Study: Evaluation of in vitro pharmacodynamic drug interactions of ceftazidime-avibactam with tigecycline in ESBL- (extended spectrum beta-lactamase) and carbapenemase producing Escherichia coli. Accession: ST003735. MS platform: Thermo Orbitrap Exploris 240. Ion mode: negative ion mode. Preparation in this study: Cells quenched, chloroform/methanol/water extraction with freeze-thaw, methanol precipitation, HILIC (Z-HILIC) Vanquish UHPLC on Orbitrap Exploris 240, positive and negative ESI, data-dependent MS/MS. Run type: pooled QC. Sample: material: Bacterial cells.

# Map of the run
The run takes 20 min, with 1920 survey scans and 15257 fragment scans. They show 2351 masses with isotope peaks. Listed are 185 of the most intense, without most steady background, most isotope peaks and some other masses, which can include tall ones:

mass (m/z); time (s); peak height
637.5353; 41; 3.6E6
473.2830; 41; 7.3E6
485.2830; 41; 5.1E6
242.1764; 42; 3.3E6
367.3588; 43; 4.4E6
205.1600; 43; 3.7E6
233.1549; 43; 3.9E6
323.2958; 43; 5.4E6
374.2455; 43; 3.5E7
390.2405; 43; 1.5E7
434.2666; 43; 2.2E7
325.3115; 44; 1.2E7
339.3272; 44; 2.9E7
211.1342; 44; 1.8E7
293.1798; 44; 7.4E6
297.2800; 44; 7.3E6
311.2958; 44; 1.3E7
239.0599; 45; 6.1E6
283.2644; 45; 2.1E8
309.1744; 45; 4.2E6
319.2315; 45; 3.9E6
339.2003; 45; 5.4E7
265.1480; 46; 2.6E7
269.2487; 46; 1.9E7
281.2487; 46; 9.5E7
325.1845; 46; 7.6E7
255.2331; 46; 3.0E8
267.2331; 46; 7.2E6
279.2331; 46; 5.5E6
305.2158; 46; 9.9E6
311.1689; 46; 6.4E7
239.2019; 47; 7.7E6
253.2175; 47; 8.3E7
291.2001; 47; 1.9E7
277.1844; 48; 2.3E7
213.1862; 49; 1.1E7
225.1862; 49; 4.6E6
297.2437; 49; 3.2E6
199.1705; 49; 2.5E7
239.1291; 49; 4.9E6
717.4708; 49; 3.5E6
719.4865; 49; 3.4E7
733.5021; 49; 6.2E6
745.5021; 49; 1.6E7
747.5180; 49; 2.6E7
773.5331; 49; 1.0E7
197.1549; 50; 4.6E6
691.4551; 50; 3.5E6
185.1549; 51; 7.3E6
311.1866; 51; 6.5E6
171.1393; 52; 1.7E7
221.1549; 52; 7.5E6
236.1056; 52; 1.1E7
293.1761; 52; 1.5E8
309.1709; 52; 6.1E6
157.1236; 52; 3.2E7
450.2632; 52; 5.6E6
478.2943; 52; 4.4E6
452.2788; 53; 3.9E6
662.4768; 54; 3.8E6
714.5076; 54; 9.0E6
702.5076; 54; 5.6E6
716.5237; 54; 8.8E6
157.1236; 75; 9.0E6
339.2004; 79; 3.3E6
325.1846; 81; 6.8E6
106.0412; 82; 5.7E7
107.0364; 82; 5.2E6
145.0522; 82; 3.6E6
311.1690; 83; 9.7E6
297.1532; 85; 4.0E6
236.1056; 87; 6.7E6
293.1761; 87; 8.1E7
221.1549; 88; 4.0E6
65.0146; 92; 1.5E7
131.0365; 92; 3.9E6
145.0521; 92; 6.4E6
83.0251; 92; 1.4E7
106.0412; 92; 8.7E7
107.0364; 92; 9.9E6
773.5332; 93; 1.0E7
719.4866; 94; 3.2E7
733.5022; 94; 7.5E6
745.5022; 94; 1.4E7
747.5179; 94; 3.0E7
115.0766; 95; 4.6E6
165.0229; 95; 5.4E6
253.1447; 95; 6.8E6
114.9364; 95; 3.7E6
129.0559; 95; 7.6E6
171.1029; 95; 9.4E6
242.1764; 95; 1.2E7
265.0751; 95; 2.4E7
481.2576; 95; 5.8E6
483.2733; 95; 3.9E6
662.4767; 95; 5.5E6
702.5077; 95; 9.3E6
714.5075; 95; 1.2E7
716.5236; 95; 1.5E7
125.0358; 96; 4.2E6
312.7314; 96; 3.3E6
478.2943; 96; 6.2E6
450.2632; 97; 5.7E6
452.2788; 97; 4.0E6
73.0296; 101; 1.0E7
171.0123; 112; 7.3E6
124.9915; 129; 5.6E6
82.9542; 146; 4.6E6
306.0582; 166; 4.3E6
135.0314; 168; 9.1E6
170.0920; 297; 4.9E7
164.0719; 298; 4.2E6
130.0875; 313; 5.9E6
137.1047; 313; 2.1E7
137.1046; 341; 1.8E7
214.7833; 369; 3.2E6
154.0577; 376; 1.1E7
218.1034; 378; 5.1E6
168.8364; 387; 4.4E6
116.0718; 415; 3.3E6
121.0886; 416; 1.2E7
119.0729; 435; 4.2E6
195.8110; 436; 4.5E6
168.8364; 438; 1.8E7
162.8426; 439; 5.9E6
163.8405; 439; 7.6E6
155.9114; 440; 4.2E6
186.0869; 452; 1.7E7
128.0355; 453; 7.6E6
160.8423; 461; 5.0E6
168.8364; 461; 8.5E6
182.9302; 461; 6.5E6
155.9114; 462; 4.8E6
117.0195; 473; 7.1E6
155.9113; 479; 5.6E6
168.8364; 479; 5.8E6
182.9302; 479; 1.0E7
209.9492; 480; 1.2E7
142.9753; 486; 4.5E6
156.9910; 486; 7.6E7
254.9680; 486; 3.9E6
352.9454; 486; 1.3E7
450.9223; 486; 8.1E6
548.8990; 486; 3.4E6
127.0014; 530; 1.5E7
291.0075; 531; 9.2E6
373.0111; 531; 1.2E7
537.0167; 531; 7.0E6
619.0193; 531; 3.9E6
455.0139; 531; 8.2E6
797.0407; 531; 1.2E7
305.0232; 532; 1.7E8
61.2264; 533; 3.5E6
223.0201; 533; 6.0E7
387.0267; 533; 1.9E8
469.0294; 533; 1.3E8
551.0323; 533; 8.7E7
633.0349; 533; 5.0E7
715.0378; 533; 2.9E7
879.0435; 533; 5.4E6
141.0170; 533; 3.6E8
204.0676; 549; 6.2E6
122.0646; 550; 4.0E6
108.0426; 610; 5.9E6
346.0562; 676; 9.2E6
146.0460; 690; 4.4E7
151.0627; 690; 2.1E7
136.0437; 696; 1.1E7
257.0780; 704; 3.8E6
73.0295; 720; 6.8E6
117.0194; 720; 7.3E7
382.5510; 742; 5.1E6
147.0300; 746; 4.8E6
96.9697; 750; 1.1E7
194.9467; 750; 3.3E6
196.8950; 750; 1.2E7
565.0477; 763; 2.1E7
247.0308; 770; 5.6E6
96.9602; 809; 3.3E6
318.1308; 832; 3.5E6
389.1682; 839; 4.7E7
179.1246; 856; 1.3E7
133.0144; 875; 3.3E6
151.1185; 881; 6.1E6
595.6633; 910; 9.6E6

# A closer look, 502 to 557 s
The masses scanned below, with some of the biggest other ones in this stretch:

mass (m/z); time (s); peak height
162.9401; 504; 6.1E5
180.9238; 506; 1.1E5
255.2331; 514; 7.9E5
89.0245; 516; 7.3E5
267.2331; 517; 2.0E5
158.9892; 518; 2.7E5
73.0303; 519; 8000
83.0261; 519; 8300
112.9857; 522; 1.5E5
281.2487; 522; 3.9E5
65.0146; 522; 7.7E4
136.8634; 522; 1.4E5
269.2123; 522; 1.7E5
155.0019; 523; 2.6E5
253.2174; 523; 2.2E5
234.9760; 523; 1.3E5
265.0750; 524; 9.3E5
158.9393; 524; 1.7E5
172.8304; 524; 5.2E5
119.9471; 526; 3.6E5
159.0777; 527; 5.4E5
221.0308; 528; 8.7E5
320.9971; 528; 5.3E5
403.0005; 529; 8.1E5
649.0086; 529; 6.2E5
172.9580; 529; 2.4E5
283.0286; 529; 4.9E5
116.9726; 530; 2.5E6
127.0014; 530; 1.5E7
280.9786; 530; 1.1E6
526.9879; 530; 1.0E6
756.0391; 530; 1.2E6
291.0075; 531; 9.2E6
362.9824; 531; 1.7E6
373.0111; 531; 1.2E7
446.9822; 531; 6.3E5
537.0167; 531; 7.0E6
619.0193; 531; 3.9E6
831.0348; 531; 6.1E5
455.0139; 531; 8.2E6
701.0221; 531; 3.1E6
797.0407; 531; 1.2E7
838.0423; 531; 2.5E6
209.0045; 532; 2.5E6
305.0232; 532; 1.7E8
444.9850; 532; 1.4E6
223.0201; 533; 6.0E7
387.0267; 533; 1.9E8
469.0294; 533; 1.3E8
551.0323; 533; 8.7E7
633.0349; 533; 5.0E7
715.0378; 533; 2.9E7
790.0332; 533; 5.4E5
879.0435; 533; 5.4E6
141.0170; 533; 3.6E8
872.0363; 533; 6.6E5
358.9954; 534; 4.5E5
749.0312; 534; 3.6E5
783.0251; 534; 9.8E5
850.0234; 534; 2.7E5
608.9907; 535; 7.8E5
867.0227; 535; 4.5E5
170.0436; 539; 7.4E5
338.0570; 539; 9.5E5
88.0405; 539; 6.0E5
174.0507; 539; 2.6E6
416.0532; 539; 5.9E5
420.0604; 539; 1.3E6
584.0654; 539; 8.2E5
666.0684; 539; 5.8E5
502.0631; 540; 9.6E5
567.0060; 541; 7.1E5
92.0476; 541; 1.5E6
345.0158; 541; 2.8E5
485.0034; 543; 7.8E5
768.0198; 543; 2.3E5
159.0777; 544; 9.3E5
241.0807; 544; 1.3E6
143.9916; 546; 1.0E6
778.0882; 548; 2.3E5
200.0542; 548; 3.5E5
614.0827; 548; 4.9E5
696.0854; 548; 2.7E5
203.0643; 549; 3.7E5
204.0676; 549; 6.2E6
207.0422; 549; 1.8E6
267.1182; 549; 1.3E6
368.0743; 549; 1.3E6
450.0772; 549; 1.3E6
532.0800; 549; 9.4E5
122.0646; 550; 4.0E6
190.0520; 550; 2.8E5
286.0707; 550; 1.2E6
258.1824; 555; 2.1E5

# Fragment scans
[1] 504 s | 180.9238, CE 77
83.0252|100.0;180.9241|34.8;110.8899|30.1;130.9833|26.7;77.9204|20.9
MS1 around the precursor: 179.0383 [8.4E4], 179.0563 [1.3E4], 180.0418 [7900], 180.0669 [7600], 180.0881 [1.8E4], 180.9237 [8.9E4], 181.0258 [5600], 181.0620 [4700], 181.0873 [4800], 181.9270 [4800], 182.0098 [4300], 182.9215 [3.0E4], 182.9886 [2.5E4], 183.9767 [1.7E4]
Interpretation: Reads as inorganic or metal-containing ion. (p = 0.65)

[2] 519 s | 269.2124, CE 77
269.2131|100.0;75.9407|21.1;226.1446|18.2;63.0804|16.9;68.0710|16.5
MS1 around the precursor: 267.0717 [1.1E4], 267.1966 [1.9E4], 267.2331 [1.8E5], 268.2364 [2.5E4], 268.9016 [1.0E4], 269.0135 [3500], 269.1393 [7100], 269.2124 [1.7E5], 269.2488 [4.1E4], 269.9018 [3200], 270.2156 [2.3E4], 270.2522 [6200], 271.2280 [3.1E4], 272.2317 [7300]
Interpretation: Ion formula probably C16H29O3-.

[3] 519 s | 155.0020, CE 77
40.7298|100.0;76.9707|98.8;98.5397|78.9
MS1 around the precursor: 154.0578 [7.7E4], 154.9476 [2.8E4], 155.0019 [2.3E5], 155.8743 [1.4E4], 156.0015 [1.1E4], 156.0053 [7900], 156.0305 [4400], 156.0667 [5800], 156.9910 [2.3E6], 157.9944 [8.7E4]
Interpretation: Ion formula C3H7O5S-; adduct and structure open. This scan alone may not settle the call.

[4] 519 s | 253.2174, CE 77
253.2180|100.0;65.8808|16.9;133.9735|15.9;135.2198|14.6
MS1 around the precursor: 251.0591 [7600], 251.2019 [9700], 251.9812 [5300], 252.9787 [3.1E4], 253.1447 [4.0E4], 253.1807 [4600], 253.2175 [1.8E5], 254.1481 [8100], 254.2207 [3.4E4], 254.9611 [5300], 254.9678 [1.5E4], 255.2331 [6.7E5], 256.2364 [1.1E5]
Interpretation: Ion formula probably C16H29O2-. This scan alone may not settle the call.

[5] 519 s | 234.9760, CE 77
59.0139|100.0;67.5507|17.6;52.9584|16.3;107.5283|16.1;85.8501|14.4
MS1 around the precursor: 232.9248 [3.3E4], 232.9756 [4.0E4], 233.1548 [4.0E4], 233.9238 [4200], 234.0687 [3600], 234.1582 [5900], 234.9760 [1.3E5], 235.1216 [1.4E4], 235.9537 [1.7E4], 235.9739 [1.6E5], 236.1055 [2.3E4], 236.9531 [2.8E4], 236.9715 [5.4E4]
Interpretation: Reads as inorganic or metal-containing ion. This scan alone may not settle the call. (p = 0.78)

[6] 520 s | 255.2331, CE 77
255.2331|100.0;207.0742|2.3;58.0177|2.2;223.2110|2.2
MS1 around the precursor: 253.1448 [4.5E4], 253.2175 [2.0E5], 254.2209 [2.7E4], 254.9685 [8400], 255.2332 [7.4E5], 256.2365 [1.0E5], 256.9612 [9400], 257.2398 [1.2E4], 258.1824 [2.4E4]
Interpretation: Ion formula C16H31O2-; adduct and structure open.

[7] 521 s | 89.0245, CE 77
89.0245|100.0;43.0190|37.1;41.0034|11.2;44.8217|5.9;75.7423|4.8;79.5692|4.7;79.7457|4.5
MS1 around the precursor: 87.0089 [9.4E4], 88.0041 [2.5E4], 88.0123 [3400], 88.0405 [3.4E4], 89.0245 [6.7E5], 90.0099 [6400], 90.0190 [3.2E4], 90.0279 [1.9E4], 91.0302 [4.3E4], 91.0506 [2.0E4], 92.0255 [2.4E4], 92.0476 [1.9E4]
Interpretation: Ion formula C3H5O3-; adduct and structure open. (p = 1.00).
Peak formulas, by exact mass: 89.0245 C3H5O3- (precursor); 43.0190 C2H3O- loss of CH2O2; 41.0034 C2HO- loss of CH4O2

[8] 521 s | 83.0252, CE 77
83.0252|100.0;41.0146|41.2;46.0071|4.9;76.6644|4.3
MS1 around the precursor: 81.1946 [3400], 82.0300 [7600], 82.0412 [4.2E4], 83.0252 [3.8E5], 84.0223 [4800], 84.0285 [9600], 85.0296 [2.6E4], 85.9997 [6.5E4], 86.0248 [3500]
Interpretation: Likely formula C3H4N2O ([M-H]-, ion C3H3N2O-). This scan alone may not settle the call. (p = 0.92).
Chance of each structure for C3H4N2O [M-H]-: 0.38 N-cyanoacetamide, CC(=O)NC#N; 0.62 something else

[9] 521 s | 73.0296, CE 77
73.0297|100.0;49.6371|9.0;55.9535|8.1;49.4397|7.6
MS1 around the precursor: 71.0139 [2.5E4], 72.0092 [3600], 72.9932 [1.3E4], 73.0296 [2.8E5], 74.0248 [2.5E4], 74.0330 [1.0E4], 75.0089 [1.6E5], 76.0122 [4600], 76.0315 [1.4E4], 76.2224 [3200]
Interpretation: Ion formula C3H5O2-; adduct and structure open. This scan alone may not settle the call.

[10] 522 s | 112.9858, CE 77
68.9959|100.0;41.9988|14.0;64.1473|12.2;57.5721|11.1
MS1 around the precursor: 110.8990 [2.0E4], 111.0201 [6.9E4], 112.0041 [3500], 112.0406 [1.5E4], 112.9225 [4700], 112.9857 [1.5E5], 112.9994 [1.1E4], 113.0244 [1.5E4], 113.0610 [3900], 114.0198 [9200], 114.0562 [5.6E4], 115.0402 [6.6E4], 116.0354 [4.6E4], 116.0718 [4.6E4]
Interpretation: [M-H]- of C2HF3O2; best candidate, uncertain: Trifluoroacetic acid, O=C(O)C(F)(F)F. (p = 0.52). Class: Carboxylic acids and derivatives.
Peak formulas, by exact mass: 68.9959 CF3- loss of CO2
Chance of each structure for C2HF3O2 [M-H]-: 0.52 Trifluoroacetic acid, O=C(O)C(F)(F)F; 0.48 something else

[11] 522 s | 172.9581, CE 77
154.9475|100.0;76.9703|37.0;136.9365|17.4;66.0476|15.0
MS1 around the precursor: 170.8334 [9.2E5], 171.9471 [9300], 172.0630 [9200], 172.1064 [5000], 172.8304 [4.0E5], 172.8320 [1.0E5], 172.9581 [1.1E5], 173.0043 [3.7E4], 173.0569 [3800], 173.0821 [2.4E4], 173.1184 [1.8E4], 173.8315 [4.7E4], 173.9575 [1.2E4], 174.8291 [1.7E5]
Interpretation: Ion formula probably C2H5O5S2-. This scan alone may not settle the call. (p = 0.87) The spectrum may be mixed.
Peak formulas, by exact mass: 154.9475 C2H3O4S2- loss of H2O; 136.9365 C2HO3S2- loss of 2 H2O; 76.9703 CHO2S- loss of CH4O3S

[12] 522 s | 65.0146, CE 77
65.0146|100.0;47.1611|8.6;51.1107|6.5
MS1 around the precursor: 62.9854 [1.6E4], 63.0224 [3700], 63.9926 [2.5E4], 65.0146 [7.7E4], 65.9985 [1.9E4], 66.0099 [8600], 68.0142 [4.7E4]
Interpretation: Ion formula probably C3HN2-. This scan alone may not settle the call.

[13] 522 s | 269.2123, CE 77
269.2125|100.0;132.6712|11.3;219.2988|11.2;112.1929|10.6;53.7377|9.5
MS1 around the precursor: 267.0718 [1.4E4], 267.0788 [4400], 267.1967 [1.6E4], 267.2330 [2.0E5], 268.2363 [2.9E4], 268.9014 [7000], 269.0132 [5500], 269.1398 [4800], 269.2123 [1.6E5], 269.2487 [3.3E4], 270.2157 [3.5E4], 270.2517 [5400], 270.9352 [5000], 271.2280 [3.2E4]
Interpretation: Ion formula probably C16H29O3-. This scan alone may not settle the call.

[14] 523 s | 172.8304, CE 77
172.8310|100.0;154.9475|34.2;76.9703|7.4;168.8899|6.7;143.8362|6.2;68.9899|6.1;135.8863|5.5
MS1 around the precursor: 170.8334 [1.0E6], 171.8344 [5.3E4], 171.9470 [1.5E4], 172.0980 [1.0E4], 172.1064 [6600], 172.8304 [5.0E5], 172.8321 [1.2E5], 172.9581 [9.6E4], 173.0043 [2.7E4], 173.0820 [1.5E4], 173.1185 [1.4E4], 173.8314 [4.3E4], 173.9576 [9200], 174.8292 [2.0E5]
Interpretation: Reads as inorganic or metal-containing ion. (p = 0.80)

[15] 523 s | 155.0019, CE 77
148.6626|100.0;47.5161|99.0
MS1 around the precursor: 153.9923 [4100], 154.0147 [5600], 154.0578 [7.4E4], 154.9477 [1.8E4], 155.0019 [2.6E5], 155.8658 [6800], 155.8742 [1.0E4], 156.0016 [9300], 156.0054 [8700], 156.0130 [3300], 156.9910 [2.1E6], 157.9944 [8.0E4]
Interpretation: Ion formula probably C3H7O5S-. This scan alone may not settle the call. Some main peaks are unassigned, so the spectrum may be mixed.

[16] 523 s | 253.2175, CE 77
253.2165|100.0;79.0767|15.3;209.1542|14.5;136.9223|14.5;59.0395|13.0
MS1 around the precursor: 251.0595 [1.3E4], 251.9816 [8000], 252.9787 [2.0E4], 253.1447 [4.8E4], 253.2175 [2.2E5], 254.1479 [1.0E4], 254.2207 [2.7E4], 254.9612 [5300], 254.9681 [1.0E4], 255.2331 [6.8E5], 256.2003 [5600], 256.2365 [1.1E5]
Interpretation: Likely formula C16H30O2 ([M-H]-, ion C16H29O2-).

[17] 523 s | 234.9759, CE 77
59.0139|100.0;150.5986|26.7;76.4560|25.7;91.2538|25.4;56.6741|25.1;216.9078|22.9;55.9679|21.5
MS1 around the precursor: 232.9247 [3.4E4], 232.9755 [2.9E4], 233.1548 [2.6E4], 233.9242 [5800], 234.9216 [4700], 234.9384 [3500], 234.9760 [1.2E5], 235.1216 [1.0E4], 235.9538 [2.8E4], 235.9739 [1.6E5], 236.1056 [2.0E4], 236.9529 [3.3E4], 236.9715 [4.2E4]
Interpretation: Reads as inorganic or metal-containing ion. This scan alone may not settle the call. (p = 0.78)

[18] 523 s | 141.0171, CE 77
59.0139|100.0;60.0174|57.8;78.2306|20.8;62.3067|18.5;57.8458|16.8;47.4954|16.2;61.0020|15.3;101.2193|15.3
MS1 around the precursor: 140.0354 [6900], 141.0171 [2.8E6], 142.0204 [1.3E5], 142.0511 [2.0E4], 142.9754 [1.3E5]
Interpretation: Ion formula probably C4H6NaO4-. Another ion of the same compound would help confirm this. Some main peaks are unassigned, so the spectrum may be mixed.

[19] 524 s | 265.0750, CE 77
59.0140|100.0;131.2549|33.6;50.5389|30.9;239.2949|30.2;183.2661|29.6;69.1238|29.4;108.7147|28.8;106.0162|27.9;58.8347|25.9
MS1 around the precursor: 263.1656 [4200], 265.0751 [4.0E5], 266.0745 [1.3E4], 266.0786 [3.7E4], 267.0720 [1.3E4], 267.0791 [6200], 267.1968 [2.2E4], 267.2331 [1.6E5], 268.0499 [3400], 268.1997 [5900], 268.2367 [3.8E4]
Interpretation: Ion formula probably C10H17O6S-. Some main peaks are unassigned, so the spectrum may be mixed.

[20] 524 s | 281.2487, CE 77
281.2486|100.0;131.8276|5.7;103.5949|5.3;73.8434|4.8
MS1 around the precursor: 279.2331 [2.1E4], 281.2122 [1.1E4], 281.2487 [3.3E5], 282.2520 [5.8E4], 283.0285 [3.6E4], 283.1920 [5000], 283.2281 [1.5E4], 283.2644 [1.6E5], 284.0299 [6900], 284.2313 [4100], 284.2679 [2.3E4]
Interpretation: Ion formula probably C18H33O2-. This scan alone may not settle the call.

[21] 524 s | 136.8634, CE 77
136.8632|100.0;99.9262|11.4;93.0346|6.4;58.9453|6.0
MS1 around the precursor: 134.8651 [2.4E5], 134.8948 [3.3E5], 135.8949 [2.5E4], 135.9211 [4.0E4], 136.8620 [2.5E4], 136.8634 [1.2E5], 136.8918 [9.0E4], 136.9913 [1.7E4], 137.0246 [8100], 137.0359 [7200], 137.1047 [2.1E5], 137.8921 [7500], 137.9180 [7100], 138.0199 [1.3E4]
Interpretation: Reads as inorganic or metal-containing ion. This scan alone may not settle the call. (p = 0.78) The spectrum may be mixed.

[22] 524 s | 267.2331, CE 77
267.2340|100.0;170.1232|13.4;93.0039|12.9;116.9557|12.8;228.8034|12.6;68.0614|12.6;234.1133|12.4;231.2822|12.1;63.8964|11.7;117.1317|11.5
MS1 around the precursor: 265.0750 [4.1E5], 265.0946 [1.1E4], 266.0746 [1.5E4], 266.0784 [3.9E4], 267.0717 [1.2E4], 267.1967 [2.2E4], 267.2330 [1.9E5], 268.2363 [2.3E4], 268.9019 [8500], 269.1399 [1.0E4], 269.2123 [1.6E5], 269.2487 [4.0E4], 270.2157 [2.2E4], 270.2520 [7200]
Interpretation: Ion formula probably C17H31O2-. Some main peaks are unassigned, so the spectrum may be mixed.

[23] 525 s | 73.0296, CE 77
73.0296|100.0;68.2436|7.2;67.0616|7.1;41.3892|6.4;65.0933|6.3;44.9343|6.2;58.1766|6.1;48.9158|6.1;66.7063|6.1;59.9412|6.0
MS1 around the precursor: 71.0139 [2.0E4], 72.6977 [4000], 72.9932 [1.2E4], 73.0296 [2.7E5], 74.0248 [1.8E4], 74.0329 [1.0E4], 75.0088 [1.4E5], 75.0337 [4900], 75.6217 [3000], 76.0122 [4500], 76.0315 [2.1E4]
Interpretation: Ion formula probably C3H5O2-.

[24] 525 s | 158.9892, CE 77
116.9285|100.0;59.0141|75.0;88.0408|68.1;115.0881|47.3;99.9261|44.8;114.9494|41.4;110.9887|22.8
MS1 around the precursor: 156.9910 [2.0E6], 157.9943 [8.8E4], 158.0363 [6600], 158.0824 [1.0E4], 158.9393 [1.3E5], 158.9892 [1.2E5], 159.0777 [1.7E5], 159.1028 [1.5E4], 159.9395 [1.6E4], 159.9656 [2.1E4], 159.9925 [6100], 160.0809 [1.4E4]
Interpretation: No confident formula. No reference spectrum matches. The spectrum may be mixed.

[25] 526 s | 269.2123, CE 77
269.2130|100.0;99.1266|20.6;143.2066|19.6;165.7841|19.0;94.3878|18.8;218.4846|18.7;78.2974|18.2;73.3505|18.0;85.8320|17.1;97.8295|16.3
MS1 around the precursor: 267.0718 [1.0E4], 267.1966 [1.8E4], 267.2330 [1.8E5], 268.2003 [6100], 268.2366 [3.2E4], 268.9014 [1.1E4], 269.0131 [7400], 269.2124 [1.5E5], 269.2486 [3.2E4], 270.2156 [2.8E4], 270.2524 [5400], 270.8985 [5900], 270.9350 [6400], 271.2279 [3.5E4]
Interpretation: Ion formula probably C16H29O3-. This scan alone may not settle the call. Some main peaks are unassigned, so the spectrum may be mixed.

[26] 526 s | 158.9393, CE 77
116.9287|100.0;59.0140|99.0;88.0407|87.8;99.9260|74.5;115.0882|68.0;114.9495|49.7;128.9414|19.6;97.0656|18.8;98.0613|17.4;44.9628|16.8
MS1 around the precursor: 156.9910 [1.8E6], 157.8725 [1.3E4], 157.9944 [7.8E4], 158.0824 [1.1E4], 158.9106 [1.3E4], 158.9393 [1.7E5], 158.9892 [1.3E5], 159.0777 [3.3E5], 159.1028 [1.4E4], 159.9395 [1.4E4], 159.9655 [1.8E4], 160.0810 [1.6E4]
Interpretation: Reads as inorganic or metal-containing ion. This scan alone may not settle the call. (p = 0.78) The spectrum may be mixed.

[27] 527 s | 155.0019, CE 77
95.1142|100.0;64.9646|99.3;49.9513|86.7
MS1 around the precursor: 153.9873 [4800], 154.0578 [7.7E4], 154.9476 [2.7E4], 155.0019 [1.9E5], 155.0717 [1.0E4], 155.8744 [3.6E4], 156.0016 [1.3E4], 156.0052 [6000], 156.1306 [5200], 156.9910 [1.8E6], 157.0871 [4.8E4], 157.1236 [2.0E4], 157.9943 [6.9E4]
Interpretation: Ion formula probably C3H7O5S-. This scan alone may not settle the call. Some main peaks are unassigned, so the spectrum may be mixed.

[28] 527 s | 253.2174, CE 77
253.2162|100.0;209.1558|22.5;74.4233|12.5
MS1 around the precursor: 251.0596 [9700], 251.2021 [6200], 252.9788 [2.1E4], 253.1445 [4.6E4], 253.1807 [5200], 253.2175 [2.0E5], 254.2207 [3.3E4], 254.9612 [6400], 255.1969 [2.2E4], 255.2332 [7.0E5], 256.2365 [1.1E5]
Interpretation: Likely formula C16H30O2 ([M-H]-, ion C16H29O2-). This scan alone may not settle the call. (p = 0.73).
Peak formulas, by exact mass: 253.2162 C16H29O2- (precursor); 209.1558 C13H21O2- loss of C3H8

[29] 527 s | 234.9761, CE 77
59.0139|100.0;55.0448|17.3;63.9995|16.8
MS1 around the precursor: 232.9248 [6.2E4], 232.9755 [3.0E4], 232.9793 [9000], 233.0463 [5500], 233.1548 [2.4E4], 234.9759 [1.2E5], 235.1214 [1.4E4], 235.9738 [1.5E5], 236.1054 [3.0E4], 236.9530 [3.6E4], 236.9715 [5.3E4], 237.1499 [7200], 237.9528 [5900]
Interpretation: Reads as inorganic or metal-containing ion. This scan alone may not settle the call. (p = 0.78)

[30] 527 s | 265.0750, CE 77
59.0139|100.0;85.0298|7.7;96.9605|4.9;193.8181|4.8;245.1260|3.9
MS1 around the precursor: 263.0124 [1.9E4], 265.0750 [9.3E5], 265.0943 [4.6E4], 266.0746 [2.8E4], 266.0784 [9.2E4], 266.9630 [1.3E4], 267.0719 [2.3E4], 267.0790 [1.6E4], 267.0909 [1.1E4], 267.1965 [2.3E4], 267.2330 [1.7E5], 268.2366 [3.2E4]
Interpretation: Likely formula C10H18O6S ([M-H]-, ion C10H17O6S-). This scan alone may not settle the call. (p = 0.73).
Peak formulas, by exact mass: 96.9605 HO4S- loss of C10H16O2; 85.0298 C4H5O2- loss of C6H12O4S; 59.0139 C2H3O2-

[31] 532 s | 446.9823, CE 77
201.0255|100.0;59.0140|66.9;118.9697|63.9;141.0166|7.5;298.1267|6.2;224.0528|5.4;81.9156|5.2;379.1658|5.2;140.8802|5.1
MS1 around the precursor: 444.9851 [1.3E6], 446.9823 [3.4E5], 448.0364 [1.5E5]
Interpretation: Formula candidates: C11H12O17P- 0.55. Top candidate: [M-H]- of C11H13O17P. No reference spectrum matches.

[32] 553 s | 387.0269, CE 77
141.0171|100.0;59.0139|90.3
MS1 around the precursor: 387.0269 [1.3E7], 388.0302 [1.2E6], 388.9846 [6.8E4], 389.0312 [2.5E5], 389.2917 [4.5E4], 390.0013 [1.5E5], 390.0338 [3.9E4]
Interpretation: Probably not a sample metabolite as such: salt cluster ion, C10H15O10Na4-. (p = 0.95)

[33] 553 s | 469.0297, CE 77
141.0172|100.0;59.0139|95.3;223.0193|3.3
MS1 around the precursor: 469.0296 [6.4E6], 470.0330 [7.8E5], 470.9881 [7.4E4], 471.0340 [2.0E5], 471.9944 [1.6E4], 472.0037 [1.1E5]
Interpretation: Probably not a sample metabolite as such: salt cluster ion, C12H18O12Na5-. (p = 0.92)

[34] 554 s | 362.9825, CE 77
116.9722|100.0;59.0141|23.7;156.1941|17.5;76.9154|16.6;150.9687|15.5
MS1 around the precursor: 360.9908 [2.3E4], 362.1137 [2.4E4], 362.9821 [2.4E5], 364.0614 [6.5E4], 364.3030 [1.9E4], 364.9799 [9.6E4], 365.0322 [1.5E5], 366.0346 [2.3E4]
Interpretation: Reads as inorganic or metal-containing ion. (p = 0.65)

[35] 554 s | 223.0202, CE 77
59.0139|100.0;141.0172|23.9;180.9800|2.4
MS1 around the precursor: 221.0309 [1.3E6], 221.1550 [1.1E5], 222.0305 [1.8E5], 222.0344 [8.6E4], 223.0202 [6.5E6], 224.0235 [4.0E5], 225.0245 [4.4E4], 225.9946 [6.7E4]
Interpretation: Probably not a sample metabolite as such: salt cluster ion, C6H9O6Na2-. (p = 0.97)

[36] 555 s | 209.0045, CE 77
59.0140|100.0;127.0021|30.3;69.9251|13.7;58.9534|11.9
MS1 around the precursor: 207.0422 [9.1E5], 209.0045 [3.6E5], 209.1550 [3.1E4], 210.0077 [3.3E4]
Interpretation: Probably not a sample metabolite as such: salt cluster ion, C5H7O6Na2-. (p = 0.96)

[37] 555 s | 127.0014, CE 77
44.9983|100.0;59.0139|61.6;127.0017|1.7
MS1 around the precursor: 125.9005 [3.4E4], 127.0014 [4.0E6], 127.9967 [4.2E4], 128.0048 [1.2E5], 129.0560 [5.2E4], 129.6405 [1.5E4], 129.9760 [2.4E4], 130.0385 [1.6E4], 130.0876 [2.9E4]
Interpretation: Probably not a sample metabolite as such: salt cluster ion, C3H4O4Na-. (p = 0.97)

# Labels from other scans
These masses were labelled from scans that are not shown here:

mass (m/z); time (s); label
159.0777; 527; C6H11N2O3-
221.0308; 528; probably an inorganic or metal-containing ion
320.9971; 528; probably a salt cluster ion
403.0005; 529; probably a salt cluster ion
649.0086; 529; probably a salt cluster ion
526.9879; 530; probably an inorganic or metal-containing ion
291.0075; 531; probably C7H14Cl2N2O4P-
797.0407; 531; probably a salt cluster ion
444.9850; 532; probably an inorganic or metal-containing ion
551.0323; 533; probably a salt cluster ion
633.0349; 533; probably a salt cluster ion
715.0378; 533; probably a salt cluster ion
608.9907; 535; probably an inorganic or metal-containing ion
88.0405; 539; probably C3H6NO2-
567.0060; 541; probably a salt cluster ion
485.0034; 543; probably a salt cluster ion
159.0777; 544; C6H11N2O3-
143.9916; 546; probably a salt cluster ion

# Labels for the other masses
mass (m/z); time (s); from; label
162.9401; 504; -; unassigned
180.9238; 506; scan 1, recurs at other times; probably an inorganic or metal-containing ion (perhaps background, or a peak's tail)
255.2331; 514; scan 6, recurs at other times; probably C16H31O2- (perhaps background, or a peak's tail)
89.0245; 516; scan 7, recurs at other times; C3H5O3- (perhaps background, or a peak's tail)
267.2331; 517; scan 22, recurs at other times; tentatively C17H31O2- (the spectrum may be mixed) (perhaps background, or a peak's tail)
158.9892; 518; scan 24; unassigned
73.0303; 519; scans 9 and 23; probably C3H5O2-
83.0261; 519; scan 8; probably C3H4N2O [M-H]-
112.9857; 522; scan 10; tentatively Trifluoroacetic acid, C2HF3O2 [M-H]-, usually a lab contaminant
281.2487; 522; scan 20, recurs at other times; tentatively C18H33O2- (perhaps background, or a peak's tail)
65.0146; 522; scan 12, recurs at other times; tentatively C3HN2- (perhaps background, or a peak's tail)
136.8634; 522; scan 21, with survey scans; probably an isotope peak of 134.8663
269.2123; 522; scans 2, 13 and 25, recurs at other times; tentatively C16H29O3- (perhaps background, or a peak's tail)
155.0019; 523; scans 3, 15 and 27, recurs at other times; probably C3H7O5S- (perhaps background, or a peak's tail)
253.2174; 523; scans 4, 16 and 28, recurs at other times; probably C16H30O2 [M-H]- (perhaps background, or a peak's tail)
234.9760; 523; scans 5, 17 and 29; probably an inorganic or metal-containing ion
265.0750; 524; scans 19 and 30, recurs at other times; probably C10H18O6S [M-H]- (perhaps background, or a peak's tail)
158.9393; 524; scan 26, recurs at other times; probably an inorganic or metal-containing ion (perhaps background, or a peak's tail)
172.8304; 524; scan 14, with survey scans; probably an isotope peak of 170.8334
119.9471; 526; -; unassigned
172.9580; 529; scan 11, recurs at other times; tentatively C2H5O5S2- (the spectrum may be mixed) (perhaps background, or a peak's tail)
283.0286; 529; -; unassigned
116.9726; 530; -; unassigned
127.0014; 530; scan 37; probably a salt cluster ion
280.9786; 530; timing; probably [M+Cl]- of the molecule that gives 291.0075 (C6H13Cl2N2O2P)
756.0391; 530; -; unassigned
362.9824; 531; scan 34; probably an inorganic or metal-containing ion
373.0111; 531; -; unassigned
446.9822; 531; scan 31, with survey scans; probably an isotope peak of 444.9850
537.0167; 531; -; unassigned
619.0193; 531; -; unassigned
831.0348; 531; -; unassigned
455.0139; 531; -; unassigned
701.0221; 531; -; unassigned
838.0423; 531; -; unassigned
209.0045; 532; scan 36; probably a salt cluster ion
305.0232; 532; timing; probably [M+CH3COO]- of the molecule that gives 291.0075 (C6H13Cl2N2O2P)
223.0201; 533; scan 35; probably a salt cluster ion
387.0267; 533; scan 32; probably a salt cluster ion
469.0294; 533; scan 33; probably a salt cluster ion
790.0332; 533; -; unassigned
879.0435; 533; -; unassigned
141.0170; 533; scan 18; tentatively C4H6NaO4- (the spectrum may be mixed)
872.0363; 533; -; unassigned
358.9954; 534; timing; probably [M+HCOO+HCOONa]- of the molecule that gives 291.0075 (C6H13Cl2N2O2P)
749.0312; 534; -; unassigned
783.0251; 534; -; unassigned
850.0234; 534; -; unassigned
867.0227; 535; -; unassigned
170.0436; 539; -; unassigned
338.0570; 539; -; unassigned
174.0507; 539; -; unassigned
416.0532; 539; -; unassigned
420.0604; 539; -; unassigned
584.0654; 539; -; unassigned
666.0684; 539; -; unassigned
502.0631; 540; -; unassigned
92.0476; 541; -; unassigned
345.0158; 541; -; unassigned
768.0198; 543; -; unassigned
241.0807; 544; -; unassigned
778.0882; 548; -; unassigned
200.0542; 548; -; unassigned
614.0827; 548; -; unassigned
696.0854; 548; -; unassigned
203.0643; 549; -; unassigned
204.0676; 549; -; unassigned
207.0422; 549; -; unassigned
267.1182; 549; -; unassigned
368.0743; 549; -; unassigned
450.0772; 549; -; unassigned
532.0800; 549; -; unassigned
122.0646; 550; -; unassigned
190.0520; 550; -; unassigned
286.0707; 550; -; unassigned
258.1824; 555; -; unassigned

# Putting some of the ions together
- At 531 s, 4 masses probably come from one molecule, C6H13Cl2N2O2P: 291.0075 [M+HCOO]-, 305.0232 [M+CH3COO]-, 280.9786 [M+Cl]- and 358.9954 [M+HCOO+HCOONa]-.